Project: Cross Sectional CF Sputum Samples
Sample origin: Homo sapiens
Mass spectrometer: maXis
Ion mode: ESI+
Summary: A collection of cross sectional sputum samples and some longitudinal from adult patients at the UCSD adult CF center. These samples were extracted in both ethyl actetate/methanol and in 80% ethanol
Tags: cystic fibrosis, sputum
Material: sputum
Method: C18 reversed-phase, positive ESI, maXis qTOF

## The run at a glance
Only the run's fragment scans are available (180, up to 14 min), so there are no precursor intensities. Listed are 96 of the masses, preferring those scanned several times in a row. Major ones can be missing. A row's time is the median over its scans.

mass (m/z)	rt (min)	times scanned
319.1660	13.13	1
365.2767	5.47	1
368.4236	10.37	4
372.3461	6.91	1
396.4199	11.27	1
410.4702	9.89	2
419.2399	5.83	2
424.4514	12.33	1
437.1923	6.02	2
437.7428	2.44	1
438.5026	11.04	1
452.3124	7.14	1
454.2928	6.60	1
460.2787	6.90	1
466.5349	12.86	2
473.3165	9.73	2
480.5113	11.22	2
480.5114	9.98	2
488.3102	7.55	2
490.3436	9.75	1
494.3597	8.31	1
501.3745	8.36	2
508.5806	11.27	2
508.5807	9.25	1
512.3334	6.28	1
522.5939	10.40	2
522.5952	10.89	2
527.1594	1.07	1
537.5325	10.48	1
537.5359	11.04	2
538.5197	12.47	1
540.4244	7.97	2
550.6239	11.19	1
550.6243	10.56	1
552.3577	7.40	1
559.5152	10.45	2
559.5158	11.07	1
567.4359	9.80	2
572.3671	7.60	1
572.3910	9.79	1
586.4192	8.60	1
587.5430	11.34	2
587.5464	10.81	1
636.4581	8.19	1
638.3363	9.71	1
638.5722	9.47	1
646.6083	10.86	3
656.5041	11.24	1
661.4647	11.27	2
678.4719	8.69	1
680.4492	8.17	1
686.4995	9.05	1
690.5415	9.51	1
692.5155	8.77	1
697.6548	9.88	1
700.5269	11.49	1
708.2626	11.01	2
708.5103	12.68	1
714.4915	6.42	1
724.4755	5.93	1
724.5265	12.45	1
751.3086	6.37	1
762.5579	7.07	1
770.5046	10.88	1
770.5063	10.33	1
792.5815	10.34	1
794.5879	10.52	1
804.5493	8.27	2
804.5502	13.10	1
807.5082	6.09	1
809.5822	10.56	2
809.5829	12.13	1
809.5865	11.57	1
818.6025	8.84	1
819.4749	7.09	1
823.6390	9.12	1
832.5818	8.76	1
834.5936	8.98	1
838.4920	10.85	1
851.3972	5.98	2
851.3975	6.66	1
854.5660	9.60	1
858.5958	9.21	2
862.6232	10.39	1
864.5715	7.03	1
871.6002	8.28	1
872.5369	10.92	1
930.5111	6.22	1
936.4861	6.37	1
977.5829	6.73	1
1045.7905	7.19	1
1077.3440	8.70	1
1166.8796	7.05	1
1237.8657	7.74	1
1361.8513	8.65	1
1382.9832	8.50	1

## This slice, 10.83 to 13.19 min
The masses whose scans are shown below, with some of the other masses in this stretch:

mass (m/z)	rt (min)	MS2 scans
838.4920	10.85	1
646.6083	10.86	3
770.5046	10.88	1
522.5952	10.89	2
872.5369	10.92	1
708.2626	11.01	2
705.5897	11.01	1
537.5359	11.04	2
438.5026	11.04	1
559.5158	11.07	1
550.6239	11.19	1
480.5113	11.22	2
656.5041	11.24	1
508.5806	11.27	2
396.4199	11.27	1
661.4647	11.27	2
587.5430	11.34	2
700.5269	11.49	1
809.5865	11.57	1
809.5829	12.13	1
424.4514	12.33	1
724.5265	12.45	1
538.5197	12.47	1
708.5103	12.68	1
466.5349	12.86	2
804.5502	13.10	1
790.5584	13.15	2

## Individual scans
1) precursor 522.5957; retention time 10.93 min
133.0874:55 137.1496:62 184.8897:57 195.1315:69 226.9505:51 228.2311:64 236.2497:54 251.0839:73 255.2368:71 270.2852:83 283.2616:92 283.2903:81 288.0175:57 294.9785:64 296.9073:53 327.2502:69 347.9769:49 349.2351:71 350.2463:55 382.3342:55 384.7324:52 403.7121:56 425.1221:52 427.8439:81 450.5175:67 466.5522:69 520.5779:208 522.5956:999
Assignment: Tentative composition C36H76N+.

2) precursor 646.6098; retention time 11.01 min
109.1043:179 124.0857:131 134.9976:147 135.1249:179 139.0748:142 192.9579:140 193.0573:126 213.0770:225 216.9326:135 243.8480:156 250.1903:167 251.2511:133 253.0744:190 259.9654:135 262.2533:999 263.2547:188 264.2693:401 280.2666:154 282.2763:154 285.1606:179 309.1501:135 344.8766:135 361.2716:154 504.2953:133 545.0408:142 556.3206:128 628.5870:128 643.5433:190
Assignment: Fragments are those of a ceramide. Mass fits Cer 42:3;O2, C42H79NO3, as [M+H]+. Sum composition; the individual chains are not resolved.
Peak assignments:
  264.2693: C18H34N+
  262.2533: C18H32N+
  139.0748: C8H11O2+

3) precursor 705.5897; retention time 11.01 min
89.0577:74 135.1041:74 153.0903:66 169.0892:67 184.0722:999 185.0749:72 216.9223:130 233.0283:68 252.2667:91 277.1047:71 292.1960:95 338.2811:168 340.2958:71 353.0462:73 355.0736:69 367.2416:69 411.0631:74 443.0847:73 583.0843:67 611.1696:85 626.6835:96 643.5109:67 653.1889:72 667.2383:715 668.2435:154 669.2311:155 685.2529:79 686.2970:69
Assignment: Lipid: SM 34:0;O2 (C39H81N2O6P, [M+H]+). Sum composition; the individual chains are not resolved.
Peak assignments:
  338.2811: C17H41NO3P+
  252.2667: C17H34N+
  153.0903: C9H13O2+

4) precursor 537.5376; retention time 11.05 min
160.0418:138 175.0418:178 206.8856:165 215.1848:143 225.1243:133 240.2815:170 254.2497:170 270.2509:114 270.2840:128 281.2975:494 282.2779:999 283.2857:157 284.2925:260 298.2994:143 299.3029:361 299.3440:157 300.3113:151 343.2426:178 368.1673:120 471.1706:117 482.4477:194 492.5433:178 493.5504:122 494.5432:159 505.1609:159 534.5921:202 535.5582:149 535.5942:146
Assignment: Tentative composition C34H69N2O2+. This scan alone may not settle the call.

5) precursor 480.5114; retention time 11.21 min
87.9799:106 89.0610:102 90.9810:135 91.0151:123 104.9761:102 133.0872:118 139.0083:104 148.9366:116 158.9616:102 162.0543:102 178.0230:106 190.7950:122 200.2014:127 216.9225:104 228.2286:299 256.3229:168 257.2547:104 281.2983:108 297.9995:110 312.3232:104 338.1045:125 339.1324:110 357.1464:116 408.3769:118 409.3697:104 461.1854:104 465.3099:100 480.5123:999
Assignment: Tentative composition C32H66NO+. This scan alone may not settle the call. Much of the strong signal is not assigned to this ion.

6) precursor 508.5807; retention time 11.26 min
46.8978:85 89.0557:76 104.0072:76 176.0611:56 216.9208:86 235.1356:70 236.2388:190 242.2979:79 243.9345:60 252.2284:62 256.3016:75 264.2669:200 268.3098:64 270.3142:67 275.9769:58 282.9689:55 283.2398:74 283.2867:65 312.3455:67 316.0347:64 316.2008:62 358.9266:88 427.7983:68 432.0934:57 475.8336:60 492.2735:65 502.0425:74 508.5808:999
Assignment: Tentative composition C35H74N+.

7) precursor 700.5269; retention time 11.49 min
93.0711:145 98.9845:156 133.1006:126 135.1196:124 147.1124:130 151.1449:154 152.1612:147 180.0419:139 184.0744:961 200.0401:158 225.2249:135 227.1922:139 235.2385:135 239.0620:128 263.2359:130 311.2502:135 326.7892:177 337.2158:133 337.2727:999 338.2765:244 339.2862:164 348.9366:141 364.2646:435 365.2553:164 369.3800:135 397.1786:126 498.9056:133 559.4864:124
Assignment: The ion is C39H75NO7P+. (p = 0.97). Likely class: Glycerophospholipids.
Peak assignments:
  559.4864: C33H68O4P+
  364.2646: C25H34NO+
  337.2727: C21H37O3+
  263.2359: C18H31O+
  180.0419: C5H11NO4P+
  133.1006: C10H13+
  98.9845: H4O4P+

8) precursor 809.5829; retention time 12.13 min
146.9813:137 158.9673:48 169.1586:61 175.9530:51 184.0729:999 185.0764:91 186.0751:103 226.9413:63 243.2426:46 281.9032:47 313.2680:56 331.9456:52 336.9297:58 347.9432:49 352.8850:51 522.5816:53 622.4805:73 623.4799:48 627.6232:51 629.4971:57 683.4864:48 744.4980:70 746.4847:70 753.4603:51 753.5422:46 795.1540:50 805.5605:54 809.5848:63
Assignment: Tentative composition C45H82N2O8P+.
Peak assignments:
  809.5848: precursor
  753.5422: C43H78O8P+ loss of C2H4N2
  622.4805: C33H69NO7P+
  243.2426: C14H31N2O+
  169.1586: C11H21O+

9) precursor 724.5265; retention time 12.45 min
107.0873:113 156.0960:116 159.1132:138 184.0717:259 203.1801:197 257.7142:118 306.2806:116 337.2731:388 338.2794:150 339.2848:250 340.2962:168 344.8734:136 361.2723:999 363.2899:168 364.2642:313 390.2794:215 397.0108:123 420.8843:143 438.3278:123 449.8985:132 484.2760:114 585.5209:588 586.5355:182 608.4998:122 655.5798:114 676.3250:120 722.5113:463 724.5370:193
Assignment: Tentative composition C41H75NO7P+. (p = 0.75). Likely class: Glycerophospholipids.
Peak assignments:
  585.5209: C39H69O3+
  438.3278: C26H47O3P+•
  364.2642: C25H34NO+
  363.2899: C23H39O3+
  361.2723: C23H37O3+
  338.2794: C17H41NO3P+
  337.2731: C21H37O3+
  306.2806: C20H36NO+
  203.1801: C15H23+

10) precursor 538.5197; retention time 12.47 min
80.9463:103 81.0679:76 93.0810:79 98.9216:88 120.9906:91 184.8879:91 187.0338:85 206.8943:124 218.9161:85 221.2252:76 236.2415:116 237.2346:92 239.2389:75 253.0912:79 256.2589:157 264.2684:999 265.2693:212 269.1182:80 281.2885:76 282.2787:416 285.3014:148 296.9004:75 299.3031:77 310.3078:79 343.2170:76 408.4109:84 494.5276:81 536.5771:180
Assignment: The fragments point to ceramide: Cer 18:1;O2/16:0, C34H67NO3, [M+H]+. Double-bond positions are not determined.
Peak assignments:
  494.5276: C33H68NO+ loss of CO2
  282.2787: C18H36NO+
  264.2684: C18H34N+
  221.2252: C16H29+

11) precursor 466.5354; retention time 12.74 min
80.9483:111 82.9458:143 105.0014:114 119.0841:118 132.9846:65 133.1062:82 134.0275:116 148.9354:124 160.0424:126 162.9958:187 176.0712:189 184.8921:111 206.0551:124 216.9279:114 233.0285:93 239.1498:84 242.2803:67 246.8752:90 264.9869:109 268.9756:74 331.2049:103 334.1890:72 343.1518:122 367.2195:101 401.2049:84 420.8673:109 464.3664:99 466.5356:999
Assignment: Tentative composition C32H68N+. This scan alone may not settle the call. Much of the strong signal is not assigned to this ion.

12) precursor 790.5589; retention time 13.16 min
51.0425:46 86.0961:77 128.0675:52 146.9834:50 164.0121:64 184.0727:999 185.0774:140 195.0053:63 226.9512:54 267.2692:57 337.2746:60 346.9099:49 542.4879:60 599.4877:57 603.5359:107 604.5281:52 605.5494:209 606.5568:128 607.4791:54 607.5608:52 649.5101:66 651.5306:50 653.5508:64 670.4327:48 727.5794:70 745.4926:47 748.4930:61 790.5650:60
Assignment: Tentative composition C42H81NO10P+. (p = 0.87). Likely class: Glycerophospholipids.
Peak assignments:
  790.5650: precursor
  651.5306: C36H76O7P+
  606.5568: C35H77NO4P+
  605.5494: C39H73O4+
  604.5281: C38H70NO4+
  603.5359: C39H71O4+
  599.4877: C35H67O7+
  337.2746: C21H37O3+
  267.2692: C18H35O+
  195.0053: C5H8O6P+
  146.9834: C4H4O4P+
  86.0961: C5H12N+

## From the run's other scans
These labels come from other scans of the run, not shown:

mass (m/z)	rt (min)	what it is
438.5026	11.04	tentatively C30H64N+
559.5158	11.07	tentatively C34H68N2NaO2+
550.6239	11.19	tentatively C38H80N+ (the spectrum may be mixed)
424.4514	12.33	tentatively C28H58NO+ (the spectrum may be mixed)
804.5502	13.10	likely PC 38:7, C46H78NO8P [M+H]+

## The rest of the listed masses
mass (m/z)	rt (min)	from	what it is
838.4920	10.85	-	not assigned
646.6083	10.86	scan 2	Cer 42:3;O2, C42H79NO3 [M+H]+
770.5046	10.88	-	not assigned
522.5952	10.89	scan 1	tentatively C36H76N+
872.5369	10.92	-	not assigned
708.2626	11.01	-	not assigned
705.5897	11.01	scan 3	SM 34:0;O2, C39H81N2O6P [M+H]+
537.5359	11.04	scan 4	tentatively C34H69N2O2+
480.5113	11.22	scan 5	tentatively C32H66NO+ (the spectrum may be mixed)
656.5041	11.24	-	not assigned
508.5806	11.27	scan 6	tentatively C35H74N+
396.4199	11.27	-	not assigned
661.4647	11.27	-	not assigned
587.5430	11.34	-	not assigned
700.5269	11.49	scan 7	C39H75NO7P+
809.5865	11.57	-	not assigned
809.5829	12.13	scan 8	tentatively C45H82N2O8P+
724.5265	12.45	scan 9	tentatively C41H75NO7P+
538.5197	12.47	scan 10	Cer 18:1;O2/16:0, C34H67NO3 [M+H]+
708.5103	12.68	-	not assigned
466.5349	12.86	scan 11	tentatively C32H68N+ (the spectrum may be mixed)
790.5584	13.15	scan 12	tentatively C42H81NO10P+